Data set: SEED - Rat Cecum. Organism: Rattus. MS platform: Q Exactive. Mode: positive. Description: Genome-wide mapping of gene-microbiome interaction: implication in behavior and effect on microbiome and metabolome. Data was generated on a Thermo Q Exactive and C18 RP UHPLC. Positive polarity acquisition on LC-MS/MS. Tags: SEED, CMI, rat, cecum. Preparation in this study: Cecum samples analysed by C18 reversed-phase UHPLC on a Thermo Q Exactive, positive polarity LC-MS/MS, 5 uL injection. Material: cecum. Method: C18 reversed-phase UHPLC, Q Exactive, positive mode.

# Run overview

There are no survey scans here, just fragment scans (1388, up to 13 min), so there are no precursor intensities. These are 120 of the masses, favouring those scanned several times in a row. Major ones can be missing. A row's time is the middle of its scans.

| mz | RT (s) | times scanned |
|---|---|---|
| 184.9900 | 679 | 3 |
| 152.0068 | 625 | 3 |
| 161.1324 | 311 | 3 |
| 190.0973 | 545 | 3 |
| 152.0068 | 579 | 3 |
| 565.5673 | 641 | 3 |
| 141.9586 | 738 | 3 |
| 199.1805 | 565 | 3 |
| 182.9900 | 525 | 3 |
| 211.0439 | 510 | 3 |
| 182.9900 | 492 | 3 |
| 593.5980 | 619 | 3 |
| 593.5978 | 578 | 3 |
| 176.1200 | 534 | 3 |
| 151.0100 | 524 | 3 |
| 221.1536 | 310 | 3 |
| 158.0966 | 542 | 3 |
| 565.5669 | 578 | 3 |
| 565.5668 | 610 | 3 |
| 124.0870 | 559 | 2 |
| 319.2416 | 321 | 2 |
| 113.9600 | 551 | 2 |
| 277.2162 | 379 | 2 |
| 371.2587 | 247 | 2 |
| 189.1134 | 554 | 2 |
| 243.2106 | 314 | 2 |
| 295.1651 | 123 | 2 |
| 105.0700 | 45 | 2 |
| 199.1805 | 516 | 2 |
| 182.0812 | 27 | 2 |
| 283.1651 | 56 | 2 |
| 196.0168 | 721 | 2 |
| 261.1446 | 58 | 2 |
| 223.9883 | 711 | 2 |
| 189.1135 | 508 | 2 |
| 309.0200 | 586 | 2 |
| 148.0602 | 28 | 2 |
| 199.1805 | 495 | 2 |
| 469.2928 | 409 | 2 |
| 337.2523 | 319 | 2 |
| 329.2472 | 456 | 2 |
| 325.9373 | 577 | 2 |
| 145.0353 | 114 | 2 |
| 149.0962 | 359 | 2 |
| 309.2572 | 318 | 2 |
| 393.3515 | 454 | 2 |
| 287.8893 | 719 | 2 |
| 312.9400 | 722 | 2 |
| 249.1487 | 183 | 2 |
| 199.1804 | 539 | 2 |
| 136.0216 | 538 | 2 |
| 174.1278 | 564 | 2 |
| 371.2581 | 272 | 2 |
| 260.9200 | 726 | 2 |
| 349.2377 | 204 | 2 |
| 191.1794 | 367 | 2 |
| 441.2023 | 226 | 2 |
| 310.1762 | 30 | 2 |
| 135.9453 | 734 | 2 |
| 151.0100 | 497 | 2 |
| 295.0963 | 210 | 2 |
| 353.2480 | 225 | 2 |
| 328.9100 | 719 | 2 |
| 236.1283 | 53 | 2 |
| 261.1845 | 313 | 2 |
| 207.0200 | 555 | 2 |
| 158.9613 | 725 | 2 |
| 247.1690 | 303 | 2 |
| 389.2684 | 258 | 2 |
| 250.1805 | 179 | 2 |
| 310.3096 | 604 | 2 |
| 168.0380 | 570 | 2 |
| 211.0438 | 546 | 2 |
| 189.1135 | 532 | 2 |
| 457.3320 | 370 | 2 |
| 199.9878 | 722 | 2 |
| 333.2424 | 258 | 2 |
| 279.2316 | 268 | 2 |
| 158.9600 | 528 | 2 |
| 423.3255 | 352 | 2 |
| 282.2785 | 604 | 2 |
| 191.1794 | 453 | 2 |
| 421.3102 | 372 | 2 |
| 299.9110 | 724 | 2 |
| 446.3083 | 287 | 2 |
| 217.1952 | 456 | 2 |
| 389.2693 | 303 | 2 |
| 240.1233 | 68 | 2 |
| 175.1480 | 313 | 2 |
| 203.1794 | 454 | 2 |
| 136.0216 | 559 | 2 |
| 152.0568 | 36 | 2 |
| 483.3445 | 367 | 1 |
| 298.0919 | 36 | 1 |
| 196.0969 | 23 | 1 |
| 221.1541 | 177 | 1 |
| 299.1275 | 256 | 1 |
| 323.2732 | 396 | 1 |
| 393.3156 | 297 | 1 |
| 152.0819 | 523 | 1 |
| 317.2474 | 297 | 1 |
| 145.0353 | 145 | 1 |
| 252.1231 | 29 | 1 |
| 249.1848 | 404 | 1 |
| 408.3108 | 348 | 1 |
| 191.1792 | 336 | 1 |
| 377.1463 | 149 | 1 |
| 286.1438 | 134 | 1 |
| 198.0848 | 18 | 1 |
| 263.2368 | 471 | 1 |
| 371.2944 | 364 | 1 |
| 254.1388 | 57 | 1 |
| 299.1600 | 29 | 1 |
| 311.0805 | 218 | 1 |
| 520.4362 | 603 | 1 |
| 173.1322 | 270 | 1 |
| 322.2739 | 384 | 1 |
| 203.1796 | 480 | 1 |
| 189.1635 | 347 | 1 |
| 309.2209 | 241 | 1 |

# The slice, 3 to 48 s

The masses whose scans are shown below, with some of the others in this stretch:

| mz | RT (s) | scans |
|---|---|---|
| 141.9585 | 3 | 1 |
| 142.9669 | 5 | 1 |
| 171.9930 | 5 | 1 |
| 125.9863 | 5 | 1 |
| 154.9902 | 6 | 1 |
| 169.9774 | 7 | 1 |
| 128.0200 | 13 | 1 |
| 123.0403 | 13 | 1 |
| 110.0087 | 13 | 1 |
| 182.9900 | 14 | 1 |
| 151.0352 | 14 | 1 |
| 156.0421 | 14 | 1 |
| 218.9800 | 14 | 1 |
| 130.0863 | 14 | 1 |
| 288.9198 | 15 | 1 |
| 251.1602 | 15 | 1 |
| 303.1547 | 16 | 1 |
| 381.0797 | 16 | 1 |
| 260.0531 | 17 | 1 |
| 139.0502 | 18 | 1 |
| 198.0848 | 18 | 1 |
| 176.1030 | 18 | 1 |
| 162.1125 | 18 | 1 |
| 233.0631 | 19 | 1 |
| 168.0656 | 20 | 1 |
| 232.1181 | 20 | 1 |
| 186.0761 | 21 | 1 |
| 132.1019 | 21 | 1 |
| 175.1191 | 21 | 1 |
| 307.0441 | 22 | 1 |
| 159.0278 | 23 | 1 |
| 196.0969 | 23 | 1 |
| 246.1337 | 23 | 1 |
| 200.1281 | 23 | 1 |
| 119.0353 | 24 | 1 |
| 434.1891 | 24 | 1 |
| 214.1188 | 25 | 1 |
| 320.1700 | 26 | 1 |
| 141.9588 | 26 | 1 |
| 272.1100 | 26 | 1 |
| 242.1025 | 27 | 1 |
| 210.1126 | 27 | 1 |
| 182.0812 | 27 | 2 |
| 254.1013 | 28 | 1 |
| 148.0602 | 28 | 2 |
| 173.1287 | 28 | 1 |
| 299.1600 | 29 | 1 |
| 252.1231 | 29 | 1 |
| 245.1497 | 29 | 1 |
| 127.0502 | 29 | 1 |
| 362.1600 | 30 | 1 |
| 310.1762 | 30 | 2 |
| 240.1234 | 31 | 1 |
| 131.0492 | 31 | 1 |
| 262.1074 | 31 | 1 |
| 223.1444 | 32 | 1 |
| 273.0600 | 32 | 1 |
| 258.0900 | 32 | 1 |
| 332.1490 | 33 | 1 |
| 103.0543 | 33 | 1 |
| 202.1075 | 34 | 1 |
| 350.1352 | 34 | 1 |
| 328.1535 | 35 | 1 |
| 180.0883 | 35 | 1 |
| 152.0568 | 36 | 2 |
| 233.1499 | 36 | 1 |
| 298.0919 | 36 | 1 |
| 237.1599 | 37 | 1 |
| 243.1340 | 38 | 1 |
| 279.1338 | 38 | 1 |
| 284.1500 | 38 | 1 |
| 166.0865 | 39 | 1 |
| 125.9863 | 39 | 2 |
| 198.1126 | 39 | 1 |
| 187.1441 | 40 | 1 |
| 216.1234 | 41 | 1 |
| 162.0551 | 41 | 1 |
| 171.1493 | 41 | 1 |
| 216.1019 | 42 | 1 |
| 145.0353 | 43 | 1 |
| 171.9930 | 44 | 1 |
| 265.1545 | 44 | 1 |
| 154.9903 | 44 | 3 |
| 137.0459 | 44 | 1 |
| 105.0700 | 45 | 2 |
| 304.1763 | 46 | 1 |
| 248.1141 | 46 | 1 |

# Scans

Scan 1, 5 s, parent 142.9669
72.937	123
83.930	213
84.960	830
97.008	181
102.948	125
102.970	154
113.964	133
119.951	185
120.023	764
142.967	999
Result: Likely inorganic or metal-containing ion.

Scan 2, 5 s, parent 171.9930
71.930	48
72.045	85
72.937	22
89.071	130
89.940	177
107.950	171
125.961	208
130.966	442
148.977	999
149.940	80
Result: Likely inorganic or metal-containing ion.

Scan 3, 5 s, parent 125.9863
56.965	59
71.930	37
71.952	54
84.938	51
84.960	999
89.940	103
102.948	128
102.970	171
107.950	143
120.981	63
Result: Likely inorganic or metal-containing ion.

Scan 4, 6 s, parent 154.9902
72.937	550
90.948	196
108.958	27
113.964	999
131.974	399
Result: Likely inorganic or metal-containing ion.

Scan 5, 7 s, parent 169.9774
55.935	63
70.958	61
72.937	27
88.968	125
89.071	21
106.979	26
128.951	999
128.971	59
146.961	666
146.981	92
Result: Likely inorganic or metal-containing ion.

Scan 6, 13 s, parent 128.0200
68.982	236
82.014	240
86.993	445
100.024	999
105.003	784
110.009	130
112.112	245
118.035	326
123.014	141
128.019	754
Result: Likely magnesium adduct ion: MgC3H6NO3+.

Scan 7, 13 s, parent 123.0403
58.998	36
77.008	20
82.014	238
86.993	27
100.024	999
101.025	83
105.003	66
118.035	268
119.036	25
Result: Likely magnesium adduct ion: MgC4H7N2O+.

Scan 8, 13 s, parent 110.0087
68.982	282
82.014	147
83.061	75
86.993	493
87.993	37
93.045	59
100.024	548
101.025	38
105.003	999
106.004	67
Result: Likely magnesium adduct ion: MgC3H4NO2+.

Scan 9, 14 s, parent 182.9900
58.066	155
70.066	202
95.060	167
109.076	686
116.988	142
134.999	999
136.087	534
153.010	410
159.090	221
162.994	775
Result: Likely inorganic or metal-containing ion. This scan alone may not settle the call.

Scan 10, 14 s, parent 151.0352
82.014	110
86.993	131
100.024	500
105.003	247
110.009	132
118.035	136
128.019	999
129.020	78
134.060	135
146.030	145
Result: Likely magnesium adduct ion: MgC5H7N2O2+.

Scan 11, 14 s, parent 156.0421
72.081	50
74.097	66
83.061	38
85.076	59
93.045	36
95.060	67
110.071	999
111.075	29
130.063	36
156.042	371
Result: Likely inorganic or metal-containing ion. This scan alone may not settle the call.

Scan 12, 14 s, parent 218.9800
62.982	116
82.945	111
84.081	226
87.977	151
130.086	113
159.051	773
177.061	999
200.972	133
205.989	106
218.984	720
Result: Likely inorganic or metal-containing ion. This scan alone may not settle the call.

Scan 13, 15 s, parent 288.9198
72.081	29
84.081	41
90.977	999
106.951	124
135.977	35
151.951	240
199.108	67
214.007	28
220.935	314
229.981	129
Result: Likely inorganic or metal-containing ion.

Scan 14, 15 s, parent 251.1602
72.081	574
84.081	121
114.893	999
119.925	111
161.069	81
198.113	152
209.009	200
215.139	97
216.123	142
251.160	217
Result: Ion C10H23N2O5+, likely [M+H]+ of C10H22N2O5; structure open. Some main peaks are unassigned, so the spectrum may be mixed.

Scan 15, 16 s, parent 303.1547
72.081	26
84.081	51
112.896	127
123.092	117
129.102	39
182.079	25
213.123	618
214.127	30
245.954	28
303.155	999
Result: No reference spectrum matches. Tentative formulas, best first: C13H23N2O6+, score 0.79. The first would be C13H22N2O6 as [M+H]+. Assuming C13H23N2O6+: fragment formulas: 213.123 C10H17N2O3+, 129.102 C6H13N2O+, 123.092 C7H11N2+, 84.081 C5H10N+, 72.081 C4H10N+. Neutral losses: C6H12O6 to 123.092.

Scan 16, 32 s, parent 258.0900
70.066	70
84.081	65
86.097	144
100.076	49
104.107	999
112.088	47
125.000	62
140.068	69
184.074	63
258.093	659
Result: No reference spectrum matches. No confident formula. Small ions: 104.107 C5H14NO+, 86.097 C5H12N+, 84.081 C5H10N+, 70.066 C4H8N+.

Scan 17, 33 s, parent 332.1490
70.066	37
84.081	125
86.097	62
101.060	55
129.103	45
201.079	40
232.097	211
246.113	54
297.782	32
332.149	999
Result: Tentative composition C18H22NO5+. This scan alone may not settle the call.
Structure candidates for C18H21NO5 [M+H]+, most likely first:
- Undulatine, COc1c2c(cc3c1OCO3)C13CCN(C2)C1CC(OC)C1OC13 (0.24)
- not listed (0.76)
Fragment ions:
- m/z 70.066 C4H8N+
- m/z 84.081 C5H10N+
- m/z 86.097 C5H12N+
- m/z 101.060 C5H9O2+
- m/z 201.079 C12H11NO2+•
- m/z 232.097 C13H14NO3+ loss of C5H8O2
- m/z 246.113 C14H16NO3+ loss of C4H6O2
- m/z 332.149 C18H22NO5+ precursor

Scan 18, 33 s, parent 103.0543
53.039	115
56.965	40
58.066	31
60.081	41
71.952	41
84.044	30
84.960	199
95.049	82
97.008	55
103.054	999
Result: Composition C8H7+; not identified further. This scan alone may not settle the call.

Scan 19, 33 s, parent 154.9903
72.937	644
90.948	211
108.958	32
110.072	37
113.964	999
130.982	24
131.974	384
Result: Likely inorganic or metal-containing ion.

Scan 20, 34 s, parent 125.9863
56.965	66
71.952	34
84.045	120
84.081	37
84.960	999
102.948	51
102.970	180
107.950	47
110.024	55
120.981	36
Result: Likely calcium adduct ion: CaC3H4NO2+.

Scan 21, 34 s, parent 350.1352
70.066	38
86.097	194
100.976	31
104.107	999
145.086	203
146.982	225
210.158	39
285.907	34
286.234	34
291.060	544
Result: Tentatively the lipid LPC 4:0 (C12H26NO7P, [M+Na]+). Another ion of the same compound would help confirm this.
Fragment ions:
- m/z 86.097 C5H12N+
- m/z 104.107 C5H14NO+
- m/z 145.086 C7H13O3+
- m/z 146.982 C2H5NaO4P+
- m/z 291.060 C9H17NaO7P+ loss of C3H9N

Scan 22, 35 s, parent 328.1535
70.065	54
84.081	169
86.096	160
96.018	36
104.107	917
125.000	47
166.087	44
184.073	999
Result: Comes out with scan 21, and together they fit one molecule, C12H26NO7P, as [M+Na]+ there and [M+H]+ here. Tentatively the lipid LPC 4:0 (C12H26NO7P, [M+H]+).
Fragment ions:
- m/z 70.065 C4H8N+
- m/z 84.081 C5H10N+
- m/z 86.096 C5H12N+
- m/z 104.107 C5H14NO+
- m/z 125.000 C2H6O4P+
- m/z 166.087 C9H12NO2+
- m/z 184.073 C5H15NO4P+ loss of C7H12O3

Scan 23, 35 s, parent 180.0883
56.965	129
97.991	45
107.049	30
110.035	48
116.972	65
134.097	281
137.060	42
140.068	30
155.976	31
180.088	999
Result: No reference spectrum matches. No confident formula. Small ions: 134.097 C9H12N+, 110.035 C4H4N3O+.

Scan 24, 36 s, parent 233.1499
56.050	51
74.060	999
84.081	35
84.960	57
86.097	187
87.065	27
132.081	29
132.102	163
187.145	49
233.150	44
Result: Ion C10H21N2O4+, likely [M+H]+ of C10H20N2O4; structure open. Class: Carboxylic acids and derivatives.
Fragment ions:
- m/z 56.050 C3H6N+ loss of C7H15NO4
- m/z 74.060 C3H8NO+ loss of C7H13NO3
- m/z 86.097 C5H12N+ loss of C5H9NO4
- m/z 132.102 C6H14NO2+ loss of C4H7NO2
- m/z 187.145 C9H19N2O2+ loss of CH2O2
- m/z 233.150 C10H21N2O4+ precursor

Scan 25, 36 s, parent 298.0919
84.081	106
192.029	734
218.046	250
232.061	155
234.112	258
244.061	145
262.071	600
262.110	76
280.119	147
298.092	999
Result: Tentative composition C13H16NO7+. This scan alone may not settle the call.
Fragment ions:
- m/z 84.081 C5H10N+
- m/z 192.029 C9H6NO4+ loss of C4H10O3
- m/z 232.061 C12H10NO4+
- m/z 244.061 C13H10NO4+ loss of 3 H2O
- m/z 262.071 C13H12NO5+ loss of 2 H2O
- m/z 298.092 C13H16NO7+ precursor

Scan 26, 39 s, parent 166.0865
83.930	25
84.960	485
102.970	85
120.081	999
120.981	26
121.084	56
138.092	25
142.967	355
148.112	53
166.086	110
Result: [M+H]+ of C9H11NO2, probably Phenylalanine, NC(Cc1ccccc1)C(=O)O. Class: Carboxylic acids and derivatives.
Structure candidates for C9H11NO2 [M+H]+, most likely first:
- Phenylalanine, NC(Cc1ccccc1)C(=O)O (0.86)
- not listed (0.14)
Fragment ions:
- m/z 120.081 C8H10N+ phenylalanine immonium
- m/z 166.086 C9H12NO2+ precursor

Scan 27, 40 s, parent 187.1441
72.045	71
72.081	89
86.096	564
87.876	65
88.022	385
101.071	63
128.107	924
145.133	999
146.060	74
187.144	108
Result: Composition C9H19N2O2+; not identified further. Class: Carboxylic acids and derivatives. May be an in-source fragment.
Fragment ions:
- m/z 72.045 C3H6NO+ loss of C6H13NO
- m/z 72.081 C4H10N+ loss of C5H9NO2
- m/z 86.096 C5H12N+ loss of C4H7NO2
- m/z 101.071 C4H9N2O+ loss of C5H10O
- m/z 128.107 C7H14NO+ loss of C2H5NO
- m/z 145.133 C7H17N2O+ loss of C2H2O
- m/z 187.144 C9H19N2O2+ precursor

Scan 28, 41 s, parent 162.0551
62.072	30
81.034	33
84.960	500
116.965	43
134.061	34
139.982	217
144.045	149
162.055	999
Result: Tentative composition C9H8NO2+.

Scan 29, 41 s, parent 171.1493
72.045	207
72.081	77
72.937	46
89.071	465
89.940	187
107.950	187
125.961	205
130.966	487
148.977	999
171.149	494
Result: Tentative composition C9H19N2O+. Some main peaks are unassigned, so the spectrum may be mixed.

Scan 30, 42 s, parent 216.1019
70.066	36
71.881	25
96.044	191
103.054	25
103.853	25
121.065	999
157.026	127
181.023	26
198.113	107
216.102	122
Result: Ion C13H14NO2+, likely [M+H]+ of C13H13NO2; structure open.
Fragment ions:
- m/z 96.044 C5H6NO+ loss of C8H8O
- m/z 121.065 C8H9O+ loss of C5H5NO
- m/z 216.102 C13H14NO2+ precursor

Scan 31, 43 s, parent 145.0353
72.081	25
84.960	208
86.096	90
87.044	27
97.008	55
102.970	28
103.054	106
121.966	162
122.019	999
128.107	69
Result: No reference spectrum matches. No confident formula.

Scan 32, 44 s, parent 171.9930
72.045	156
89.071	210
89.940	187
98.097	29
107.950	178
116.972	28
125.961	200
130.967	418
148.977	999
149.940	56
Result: Likely inorganic or metal-containing ion.

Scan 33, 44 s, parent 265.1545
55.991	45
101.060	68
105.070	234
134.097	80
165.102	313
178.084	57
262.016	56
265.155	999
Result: Composition C14H21N2O3+; not identified further.
Fragment ions:
- m/z 101.060 C5H9O2+ loss of C9H12N2O
- m/z 105.070 C8H9+ loss of C6H12N2O3
- m/z 134.097 C9H12N+ loss of C5H9NO3
- m/z 165.102 C9H13N2O+ loss of C5H8O2
- m/z 265.155 C14H21N2O3+ precursor

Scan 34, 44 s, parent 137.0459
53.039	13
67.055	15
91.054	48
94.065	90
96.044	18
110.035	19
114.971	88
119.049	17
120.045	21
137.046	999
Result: Composition C5H5N4O+; not identified further.

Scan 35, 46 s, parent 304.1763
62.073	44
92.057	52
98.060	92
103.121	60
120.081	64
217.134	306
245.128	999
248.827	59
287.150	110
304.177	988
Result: [M+H]+ of C15H21N5O2; probably N=C(N)NCCCC1NC(=O)C(Cc2ccccc2)NC1=O or a near isomer. Class: Carboxylic acids and derivatives.
Fragment ions:
- m/z 98.060 C5H8NO+
- m/z 120.081 C8H10N+ loss of C7H12N4O2
- m/z 217.134 C13H17N2O+ loss of C2H5N3O
- m/z 245.128 C14H17N2O2+ loss of CH5N3
- m/z 287.150 C15H19N4O2+ loss of NH3
- m/z 304.177 C15H22N5O2+ precursor

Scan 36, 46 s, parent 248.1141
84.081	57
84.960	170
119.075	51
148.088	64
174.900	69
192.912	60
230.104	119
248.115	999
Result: Tentative composition C11H14N5O2+. This scan alone may not settle the call.

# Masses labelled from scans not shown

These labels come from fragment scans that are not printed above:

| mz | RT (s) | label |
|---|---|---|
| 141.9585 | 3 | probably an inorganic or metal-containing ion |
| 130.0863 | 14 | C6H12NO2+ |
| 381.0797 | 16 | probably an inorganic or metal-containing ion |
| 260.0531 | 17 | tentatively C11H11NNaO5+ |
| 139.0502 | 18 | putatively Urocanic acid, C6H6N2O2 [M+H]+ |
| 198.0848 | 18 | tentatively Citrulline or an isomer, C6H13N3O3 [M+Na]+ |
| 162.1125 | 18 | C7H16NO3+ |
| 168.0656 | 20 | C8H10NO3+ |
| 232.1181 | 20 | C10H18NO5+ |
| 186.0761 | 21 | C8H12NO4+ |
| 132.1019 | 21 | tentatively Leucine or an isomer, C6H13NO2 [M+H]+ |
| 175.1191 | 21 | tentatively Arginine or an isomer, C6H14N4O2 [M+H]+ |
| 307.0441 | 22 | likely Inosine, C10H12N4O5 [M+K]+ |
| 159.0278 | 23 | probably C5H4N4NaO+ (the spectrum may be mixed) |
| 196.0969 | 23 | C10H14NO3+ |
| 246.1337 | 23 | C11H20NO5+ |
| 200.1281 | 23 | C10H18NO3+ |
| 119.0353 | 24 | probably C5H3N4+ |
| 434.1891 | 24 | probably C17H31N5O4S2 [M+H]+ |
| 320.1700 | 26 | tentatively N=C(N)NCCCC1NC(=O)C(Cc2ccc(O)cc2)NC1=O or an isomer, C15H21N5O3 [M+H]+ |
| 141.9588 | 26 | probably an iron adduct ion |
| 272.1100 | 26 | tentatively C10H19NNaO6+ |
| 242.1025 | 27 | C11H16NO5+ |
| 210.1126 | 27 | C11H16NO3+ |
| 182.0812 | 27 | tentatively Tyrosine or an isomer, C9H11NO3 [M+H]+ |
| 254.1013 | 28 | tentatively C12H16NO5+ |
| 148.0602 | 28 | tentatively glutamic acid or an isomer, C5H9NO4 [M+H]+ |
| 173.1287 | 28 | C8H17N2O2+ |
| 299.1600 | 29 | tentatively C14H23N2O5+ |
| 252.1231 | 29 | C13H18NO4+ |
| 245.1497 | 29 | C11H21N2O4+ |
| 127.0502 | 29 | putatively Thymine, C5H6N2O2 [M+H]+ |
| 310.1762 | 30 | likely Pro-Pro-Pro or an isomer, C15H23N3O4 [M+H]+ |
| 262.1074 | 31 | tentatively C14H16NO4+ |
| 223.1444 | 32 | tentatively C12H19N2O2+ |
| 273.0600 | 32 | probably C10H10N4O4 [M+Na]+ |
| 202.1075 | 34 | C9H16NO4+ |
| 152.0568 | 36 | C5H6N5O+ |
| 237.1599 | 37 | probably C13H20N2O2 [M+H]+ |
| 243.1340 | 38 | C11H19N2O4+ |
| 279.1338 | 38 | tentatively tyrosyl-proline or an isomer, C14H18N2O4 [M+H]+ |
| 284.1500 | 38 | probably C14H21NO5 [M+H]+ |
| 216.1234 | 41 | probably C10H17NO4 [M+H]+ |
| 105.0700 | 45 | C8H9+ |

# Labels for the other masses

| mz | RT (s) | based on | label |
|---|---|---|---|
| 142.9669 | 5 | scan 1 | probably an inorganic or metal-containing ion |
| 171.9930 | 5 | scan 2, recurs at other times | probably an inorganic or metal-containing ion (perhaps background, or a peak's tail) |
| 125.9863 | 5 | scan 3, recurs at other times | probably an inorganic or metal-containing ion (perhaps background, or a peak's tail) |
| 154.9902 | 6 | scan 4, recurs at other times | probably an inorganic or metal-containing ion (perhaps background, or a peak's tail) |
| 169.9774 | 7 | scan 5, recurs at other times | probably an inorganic or metal-containing ion (perhaps background, or a peak's tail) |
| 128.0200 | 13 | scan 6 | probably a magnesium adduct ion |
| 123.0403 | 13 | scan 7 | probably a magnesium adduct ion |
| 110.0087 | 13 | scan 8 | probably a magnesium adduct ion |
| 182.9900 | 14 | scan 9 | probably an inorganic or metal-containing ion |
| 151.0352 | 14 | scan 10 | probably a magnesium adduct ion |
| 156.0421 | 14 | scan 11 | probably an inorganic or metal-containing ion |
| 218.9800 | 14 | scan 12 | probably an inorganic or metal-containing ion |
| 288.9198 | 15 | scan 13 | probably an inorganic or metal-containing ion |
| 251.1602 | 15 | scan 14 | probably C10H22N2O5 [M+H]+ (the spectrum may be mixed) |
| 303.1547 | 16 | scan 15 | not assigned |
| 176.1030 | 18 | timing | probably [M+H]+ of the molecule that gives 198.0848 (tentatively Citrulline or an isomer) |
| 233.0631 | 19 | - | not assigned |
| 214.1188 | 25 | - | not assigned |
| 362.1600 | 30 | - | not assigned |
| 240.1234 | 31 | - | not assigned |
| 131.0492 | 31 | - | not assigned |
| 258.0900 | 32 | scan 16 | not assigned |
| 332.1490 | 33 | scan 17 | tentatively C18H22NO5+ |
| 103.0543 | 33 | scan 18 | probably C8H7+ |
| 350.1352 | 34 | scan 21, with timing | probably [M+Na]+ of the molecule that gives 328.1535 (tentatively LPC 4:0) |
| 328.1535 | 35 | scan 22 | tentatively LPC 4:0, C12H26NO7P [M+H]+ |
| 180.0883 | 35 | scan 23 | not assigned |
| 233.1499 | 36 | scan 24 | probably C10H20N2O4 [M+H]+ |
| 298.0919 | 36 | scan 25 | tentatively C13H16NO7+ |
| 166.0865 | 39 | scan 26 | likely Phenylalanine, C9H11NO2 [M+H]+ |
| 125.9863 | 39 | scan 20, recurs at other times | probably a calcium adduct ion (perhaps background, or a peak's tail) |
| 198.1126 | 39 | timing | probably [M+H-H2O]+ of the molecule that gives 216.1234 (C10H17NO4) |
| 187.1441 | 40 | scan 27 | C9H19N2O2+ |
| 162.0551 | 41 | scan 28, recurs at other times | tentatively C9H8NO2+ (perhaps background, or a peak's tail) |
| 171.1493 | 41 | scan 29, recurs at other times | tentatively C9H19N2O+ (the spectrum may be mixed) (perhaps background, or a peak's tail) |
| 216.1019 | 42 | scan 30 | probably C13H13NO2 [M+H]+ |
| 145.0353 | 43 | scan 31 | not assigned |
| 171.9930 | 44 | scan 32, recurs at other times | probably an inorganic or metal-containing ion (perhaps background, or a peak's tail) |
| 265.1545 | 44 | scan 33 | C14H21N2O3+ |
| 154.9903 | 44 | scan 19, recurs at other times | probably an inorganic or metal-containing ion (perhaps background, or a peak's tail) |
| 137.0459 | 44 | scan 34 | probably C5H5N4O+ |
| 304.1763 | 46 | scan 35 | likely N=C(N)NCCCC1NC(=O)C(Cc2ccccc2)NC1=O or an isomer, C15H21N5O2 [M+H]+ |
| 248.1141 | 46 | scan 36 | tentatively C11H14N5O2+ |

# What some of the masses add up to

- At 18 s, 2 masses probably come from one molecule, tentatively Citrulline or an isomer (C6H13N3O3): 198.0848 [M+Na]+ and 176.1030 [M+H]+.
- At 35 s, 2 masses probably come from one molecule, tentatively LPC 4:0 (C12H26NO7P): 328.1535 [M+H]+ and 350.1352 [M+Na]+.
- At 41 s, 2 masses probably come from one molecule, C10H17NO4: 216.1234 [M+H]+ and 198.1126 [M+H-H2O]+.